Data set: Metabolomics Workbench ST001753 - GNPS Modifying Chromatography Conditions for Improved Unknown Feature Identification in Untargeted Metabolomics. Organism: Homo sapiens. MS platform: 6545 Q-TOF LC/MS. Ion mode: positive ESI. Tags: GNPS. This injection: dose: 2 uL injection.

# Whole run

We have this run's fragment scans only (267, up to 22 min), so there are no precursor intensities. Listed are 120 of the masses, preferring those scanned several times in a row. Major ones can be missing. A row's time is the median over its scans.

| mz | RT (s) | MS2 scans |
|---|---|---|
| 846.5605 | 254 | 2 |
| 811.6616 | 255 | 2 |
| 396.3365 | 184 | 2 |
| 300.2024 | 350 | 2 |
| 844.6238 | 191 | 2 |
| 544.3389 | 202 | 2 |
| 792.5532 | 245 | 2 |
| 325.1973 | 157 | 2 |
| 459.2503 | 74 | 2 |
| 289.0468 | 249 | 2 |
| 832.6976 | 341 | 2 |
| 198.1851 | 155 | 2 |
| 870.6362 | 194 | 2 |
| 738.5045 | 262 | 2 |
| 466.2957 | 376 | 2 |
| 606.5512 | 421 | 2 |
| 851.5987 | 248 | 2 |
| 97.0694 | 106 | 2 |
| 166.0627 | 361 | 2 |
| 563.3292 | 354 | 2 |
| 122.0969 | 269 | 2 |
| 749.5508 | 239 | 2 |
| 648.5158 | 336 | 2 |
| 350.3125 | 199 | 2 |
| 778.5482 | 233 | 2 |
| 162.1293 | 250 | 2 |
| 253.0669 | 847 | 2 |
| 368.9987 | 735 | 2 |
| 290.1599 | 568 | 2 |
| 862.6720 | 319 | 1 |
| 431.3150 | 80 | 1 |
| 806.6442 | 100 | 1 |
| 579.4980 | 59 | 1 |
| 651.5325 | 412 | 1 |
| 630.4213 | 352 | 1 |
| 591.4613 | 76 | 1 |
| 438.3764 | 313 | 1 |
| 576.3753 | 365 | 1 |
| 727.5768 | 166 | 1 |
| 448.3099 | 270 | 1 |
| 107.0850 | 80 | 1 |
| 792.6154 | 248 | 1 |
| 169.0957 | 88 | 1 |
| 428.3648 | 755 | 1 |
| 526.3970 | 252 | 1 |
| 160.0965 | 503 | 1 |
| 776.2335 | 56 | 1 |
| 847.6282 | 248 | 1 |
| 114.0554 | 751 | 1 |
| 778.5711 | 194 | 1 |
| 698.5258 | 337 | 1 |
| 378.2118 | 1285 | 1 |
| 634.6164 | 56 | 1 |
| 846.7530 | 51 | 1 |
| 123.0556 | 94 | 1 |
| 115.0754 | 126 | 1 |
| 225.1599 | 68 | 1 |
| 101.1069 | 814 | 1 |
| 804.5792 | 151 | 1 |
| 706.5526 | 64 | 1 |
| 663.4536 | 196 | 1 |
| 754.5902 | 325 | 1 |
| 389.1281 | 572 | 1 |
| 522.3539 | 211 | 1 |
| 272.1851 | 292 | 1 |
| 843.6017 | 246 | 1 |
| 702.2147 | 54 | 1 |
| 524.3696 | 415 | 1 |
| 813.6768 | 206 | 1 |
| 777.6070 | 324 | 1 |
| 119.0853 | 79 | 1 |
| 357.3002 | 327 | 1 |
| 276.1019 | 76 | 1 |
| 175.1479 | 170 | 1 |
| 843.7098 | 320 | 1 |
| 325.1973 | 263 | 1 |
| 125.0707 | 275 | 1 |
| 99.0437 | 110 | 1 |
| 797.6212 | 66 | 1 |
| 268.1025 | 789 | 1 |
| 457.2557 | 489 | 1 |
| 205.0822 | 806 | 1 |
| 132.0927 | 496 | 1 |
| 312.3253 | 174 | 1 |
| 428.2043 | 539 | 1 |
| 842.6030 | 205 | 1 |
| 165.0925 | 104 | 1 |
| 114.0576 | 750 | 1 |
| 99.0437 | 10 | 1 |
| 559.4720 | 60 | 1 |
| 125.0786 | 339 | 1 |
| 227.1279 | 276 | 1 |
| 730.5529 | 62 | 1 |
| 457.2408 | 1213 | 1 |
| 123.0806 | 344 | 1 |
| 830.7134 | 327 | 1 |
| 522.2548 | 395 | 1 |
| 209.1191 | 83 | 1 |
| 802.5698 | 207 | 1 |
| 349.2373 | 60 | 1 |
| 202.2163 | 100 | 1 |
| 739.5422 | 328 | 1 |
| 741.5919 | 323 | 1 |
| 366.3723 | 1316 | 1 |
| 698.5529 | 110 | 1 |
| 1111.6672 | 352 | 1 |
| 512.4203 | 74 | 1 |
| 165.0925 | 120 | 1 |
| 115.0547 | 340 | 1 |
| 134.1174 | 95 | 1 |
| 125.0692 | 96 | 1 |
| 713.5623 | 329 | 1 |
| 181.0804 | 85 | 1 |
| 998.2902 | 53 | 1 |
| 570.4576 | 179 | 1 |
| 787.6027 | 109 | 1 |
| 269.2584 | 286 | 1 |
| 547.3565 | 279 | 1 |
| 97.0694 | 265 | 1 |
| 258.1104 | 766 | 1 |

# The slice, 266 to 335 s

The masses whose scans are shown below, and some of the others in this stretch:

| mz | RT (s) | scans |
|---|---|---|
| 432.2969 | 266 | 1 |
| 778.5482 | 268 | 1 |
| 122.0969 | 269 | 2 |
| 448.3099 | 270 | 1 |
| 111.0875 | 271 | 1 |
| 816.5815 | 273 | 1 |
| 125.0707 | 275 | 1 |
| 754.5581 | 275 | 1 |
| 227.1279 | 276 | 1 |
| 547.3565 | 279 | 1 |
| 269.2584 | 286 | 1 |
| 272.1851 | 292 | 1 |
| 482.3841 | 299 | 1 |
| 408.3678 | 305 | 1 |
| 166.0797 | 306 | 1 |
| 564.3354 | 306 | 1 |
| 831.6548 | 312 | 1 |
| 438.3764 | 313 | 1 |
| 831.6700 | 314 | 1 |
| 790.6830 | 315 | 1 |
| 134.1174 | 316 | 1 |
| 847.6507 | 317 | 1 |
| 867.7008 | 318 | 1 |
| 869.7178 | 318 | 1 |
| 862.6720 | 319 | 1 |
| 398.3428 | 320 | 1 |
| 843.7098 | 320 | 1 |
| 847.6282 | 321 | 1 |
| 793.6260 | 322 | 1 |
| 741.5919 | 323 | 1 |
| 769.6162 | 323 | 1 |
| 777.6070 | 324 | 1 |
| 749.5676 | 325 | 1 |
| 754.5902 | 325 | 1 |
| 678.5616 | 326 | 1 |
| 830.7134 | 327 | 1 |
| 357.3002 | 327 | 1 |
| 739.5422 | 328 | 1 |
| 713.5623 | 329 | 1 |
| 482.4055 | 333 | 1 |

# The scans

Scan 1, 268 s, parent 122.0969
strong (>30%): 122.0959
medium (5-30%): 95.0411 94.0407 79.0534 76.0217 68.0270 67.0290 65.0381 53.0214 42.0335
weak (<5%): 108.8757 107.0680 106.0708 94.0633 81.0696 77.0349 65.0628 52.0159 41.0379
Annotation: C8H12N+; most likely C8H11N as [M+H]+. No structure assigned.

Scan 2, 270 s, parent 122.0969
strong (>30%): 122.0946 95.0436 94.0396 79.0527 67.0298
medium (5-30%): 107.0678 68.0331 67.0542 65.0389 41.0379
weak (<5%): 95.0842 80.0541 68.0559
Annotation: Ion formula C8H12N+; adduct and structure open. A better scan would help confirm this.

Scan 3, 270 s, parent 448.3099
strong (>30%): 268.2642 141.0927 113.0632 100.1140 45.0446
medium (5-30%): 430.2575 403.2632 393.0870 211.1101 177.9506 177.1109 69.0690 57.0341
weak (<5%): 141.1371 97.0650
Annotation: Fragments with one fitting formula: 69.0690 C5H9+, 57.0341 C3H5O+.

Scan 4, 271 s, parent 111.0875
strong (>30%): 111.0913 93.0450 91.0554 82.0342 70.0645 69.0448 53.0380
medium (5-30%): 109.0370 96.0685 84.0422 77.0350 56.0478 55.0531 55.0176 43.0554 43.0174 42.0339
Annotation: No confident match or formula.

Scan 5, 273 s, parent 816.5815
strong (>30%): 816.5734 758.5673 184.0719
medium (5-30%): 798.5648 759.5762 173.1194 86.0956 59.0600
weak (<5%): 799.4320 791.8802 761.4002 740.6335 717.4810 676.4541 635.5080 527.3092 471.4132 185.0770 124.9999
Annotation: Fragments with one fitting formula: 86.0956 C5H12N+, 59.0600 C2H7N2+.

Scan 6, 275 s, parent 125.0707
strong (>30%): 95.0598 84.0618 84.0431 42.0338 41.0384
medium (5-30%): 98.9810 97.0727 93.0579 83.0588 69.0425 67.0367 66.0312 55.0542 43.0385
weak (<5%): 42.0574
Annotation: Ion formula probably C6H9N2O+. A better scan would help confirm this. Estimated probability 0.85.
Assigned peaks: 95.0598 = C5H7N2+ | 84.0431 = C4H6NO+ | 55.0542 = C4H7+ | 42.0338 = C2H4N+ | 41.0384 = C3H5+

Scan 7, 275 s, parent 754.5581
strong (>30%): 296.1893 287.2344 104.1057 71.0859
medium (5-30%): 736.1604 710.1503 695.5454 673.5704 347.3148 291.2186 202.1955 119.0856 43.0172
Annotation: Fragments with one fitting formula: 119.0856 C9H11+, 104.1057 C5H14NO+, 71.0859 C5H11+, 43.0172 C2H3O+. Commonly read as 104.1057 (choline), though other structures fit.

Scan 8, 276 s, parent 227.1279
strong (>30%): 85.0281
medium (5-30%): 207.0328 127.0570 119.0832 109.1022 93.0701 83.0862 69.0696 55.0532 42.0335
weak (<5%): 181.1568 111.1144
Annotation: Ion formula C12H19O4+; adduct and structure open. Estimated probability 0.93.
Assigned peaks: 109.1022 = C8H13+ | 93.0701 = C7H9+ | 85.0281 = C4H5O2+ | 83.0862 = C6H11+ | 69.0696 = C5H9+ | 55.0532 = C4H7+

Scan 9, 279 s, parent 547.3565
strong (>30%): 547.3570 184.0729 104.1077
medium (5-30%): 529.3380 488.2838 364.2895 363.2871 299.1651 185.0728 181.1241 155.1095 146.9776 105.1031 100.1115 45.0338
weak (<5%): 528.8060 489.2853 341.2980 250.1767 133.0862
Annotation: Fragments with one fitting formula: 105.1031 C4H13N2O+, 104.1077 C5H14NO+, 100.1115 C6H14N+, 45.0338 C2H5O+. Commonly read as 104.1077 (choline), though other structures fit.

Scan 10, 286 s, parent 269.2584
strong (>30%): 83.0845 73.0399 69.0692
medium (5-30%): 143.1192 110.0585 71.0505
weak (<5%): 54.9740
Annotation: C16H33N2O+; most likely C16H32N2O as [M+H]+. No structure assigned. Estimated probability 0.74.
Assigned peaks: 83.0845 = C6H11+ | 73.0399 = C2H5N2O+ | 69.0692 = C5H9+

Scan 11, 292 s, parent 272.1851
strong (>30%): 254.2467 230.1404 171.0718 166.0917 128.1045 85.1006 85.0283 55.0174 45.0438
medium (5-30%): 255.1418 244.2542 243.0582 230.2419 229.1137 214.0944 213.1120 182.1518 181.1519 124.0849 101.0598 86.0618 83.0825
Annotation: acylcarnitine; CAR 7:1; C14H25NO4; [M+H]+.
Assigned peaks: 213.1120 = C11H17O4+ | 101.0598 = C5H9O2+ | 85.1006 = C6H13+ | 85.0283 = C4H5O2+ | 55.0174 = C3H3O+

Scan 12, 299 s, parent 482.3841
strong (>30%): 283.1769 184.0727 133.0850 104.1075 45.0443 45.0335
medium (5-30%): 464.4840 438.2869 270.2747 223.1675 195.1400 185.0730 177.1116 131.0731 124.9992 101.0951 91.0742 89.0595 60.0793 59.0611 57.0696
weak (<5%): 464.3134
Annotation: Fragments with one fitting formula: 104.1075 C5H14NO+, 91.0742 C4H11O2+, 89.0595 C4H9O2+, 59.0611 C2H7N2+, 57.0696 C4H9+, 45.0335 C2H5O+. Commonly read as 104.1075 (choline), 89.0595 (polyethylene glycol unit), though other structures fit.

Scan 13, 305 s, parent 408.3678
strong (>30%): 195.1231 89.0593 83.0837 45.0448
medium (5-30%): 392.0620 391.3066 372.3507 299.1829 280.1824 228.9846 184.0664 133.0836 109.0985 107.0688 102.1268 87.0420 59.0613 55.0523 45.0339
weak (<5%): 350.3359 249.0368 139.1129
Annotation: Ion formula probably C22H50NO5+.

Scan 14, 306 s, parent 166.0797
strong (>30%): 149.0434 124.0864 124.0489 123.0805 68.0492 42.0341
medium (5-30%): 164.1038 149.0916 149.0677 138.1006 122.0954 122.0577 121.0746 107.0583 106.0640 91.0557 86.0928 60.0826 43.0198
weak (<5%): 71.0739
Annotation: Unknown.

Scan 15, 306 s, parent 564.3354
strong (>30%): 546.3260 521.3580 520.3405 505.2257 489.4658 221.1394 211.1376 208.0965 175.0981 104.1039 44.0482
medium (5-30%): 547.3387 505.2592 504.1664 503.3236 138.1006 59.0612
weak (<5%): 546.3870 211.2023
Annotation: Mass differences fit H2O to 546.3260, C3H9N to 505.2592. Fragments with one fitting formula: 59.0612 C2H7N2+.

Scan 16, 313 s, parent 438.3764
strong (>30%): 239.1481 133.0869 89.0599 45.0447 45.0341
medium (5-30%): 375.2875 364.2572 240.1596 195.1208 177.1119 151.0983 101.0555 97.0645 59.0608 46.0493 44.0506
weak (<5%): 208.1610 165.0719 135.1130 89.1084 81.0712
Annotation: Ion formula probably C23H52NO6+. Estimated probability 0.86. Likely class: Organooxygen compounds.
Assigned peaks: 239.1481 = C10H23O6+ | 97.0645 = C6H9O+ | 45.0341 = C2H5O+

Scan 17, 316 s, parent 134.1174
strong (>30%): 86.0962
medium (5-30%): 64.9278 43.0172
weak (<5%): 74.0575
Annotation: C6H16NO2+; most likely C6H15NO2 as [M+H]+. No structure assigned. Estimated probability 0.91.
Assigned peaks: 86.0962 = C5H12N+ | 43.0172 = C2H3O+

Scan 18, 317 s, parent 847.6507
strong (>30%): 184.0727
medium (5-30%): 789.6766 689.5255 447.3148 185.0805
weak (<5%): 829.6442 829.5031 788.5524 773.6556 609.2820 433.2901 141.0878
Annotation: Likely the lipid PC 38:2;O (C46H88NO9P, [M+NH4]+). Estimated probability 0.77.
Assigned peaks: 773.6556 = C44H90N2O6P+ | 185.0805 = C9H13O4+ | 184.0727 = C5H15NO4P+

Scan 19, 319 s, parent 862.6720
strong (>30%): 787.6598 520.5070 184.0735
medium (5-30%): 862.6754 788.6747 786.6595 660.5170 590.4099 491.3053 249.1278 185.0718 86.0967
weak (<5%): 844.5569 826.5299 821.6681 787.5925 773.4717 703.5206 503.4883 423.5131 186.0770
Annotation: Ion formula probably C51H93NO7P+. Estimated probability 0.58.
Assigned peaks: 862.6754 = C51H93NO7P+ precursor | 520.5070 = C34H66NO2+ | 249.1278 = C18H17O+ | 184.0735 = C5H15NO4P+ | 86.0967 = C5H12N+

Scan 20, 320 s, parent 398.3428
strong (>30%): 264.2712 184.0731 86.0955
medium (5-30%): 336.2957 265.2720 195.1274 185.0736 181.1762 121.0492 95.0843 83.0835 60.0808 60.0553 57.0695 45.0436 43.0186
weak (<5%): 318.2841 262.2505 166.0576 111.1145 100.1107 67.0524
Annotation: Fragments with one fitting formula: 86.0955 C5H12N+, 60.0808 C3H10N+, 57.0695 C4H9+, 43.0186 C2H3O+.

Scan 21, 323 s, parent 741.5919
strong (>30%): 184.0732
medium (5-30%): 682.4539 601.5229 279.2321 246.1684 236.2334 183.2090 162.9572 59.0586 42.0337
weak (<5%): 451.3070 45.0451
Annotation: Ion formula probably C42H82N2O6P+. Estimated probability 0.81.
Assigned peaks: 279.2321 = C18H31O2+ | 184.0732 = C5H15NO4P+ | 42.0337 = C2H4N+

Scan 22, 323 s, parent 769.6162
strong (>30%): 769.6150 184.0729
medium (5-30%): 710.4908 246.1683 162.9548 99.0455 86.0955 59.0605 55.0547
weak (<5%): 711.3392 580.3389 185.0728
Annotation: Lipid SM 39:3;O2 (C44H85N2O6P, [M+H]+); chains and positions are not fixed. Estimated probability 0.91.
Assigned peaks: 769.6150 = C44H86N2O6P+ precursor | 184.0729 = C5H15NO4P+ | 162.9548 = C2N2O5P+ | 86.0955 = C5H12N+ | 59.0605 = C2H7N2+ | 55.0547 = C4H7+

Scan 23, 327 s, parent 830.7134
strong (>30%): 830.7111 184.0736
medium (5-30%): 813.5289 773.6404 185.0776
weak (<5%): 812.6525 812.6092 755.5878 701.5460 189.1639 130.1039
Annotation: A weak lead: SM 42:2;O2, C47H93N2O6P, [M+NH4]+. Estimated probability 0.57.
Assigned peaks: 830.7111 = C47H97N3O6P+ precursor | 189.1639 = C14H21+ | 184.0736 = C5H15NO4P+

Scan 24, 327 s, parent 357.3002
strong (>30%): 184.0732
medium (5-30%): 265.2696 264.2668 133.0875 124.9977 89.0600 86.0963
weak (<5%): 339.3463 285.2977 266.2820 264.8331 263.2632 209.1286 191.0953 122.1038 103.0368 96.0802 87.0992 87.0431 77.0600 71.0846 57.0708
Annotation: Fragments with one fitting formula: 89.0600 C4H9O2+, 86.0963 C5H12N+. Commonly read as 89.0600 (polyethylene glycol unit), though other structures fit.

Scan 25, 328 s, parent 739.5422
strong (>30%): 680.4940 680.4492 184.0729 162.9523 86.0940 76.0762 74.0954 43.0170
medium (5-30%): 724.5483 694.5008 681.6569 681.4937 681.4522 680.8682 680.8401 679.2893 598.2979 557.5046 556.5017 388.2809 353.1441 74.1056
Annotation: Fragments with one fitting formula: 76.0762 C3H10NO+, 74.0954 C4H12N+, 43.0170 C2H3O+.

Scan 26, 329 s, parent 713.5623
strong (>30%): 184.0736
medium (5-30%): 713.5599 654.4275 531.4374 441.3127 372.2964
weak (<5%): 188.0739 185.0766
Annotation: Ion formula probably C40H78N2O6P+. Estimated probability 0.74.
Assigned peaks: 713.5599 = C40H78N2O6P+ precursor | 441.3127 = C25H46O4P+ | 184.0736 = C5H15NO4P+

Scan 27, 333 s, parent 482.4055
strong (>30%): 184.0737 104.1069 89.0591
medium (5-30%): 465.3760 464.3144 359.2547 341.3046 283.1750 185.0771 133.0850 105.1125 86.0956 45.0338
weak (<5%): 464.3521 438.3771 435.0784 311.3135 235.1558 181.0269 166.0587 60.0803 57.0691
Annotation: Fragments with one fitting formula: 104.1069 C5H14NO+, 89.0591 C4H9O2+, 86.0956 C5H12N+, 45.0338 C2H5O+. Commonly read as 104.1069 (choline), 89.0591 (polyethylene glycol unit), though other structures fit.

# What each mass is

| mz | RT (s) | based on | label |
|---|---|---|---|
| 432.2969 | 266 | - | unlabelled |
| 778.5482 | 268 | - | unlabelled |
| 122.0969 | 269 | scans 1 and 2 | probably C8H11N [M+H]+ |
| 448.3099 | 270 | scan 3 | unlabelled |
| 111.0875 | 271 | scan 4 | unlabelled |
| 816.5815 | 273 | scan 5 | unlabelled |
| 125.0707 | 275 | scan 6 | tentatively C6H9N2O+ |
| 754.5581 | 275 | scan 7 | unlabelled |
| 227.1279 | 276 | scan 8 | C12H19O4+ |
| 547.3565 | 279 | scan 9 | unlabelled |
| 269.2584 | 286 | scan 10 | probably C16H32N2O [M+H]+ |
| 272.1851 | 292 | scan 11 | CAR 7:1, C14H25NO4 [M+H]+ |
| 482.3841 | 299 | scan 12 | unlabelled |
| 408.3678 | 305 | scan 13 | tentatively C22H50NO5+ |
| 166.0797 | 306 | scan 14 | unlabelled |
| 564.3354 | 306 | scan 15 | unlabelled |
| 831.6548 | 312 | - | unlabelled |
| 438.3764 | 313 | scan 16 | tentatively C23H52NO6+ |
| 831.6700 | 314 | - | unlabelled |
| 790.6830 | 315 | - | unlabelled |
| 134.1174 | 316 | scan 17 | probably C6H15NO2 [M+H]+ |
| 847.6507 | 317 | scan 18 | likely PC 38:2;O, C46H88NO9P [M+NH4]+ |
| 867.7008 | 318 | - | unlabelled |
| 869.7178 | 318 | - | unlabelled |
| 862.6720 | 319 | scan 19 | tentatively C51H93NO7P+ |
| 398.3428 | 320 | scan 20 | unlabelled |
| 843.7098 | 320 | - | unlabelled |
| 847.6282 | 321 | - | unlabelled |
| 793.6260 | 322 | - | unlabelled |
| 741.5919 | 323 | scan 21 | tentatively C42H82N2O6P+ |
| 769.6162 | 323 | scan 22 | SM 39:3;O2, C44H85N2O6P [M+H]+ |
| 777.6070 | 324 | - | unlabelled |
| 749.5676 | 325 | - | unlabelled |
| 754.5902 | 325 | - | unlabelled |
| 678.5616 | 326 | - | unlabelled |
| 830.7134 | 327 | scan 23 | tentatively SM 42:2;O2, C47H93N2O6P [M+NH4]+ |
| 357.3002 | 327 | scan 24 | unlabelled |
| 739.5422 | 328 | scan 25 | unlabelled |
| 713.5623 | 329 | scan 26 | tentatively C40H78N2O6P+ |
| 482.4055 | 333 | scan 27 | unlabelled |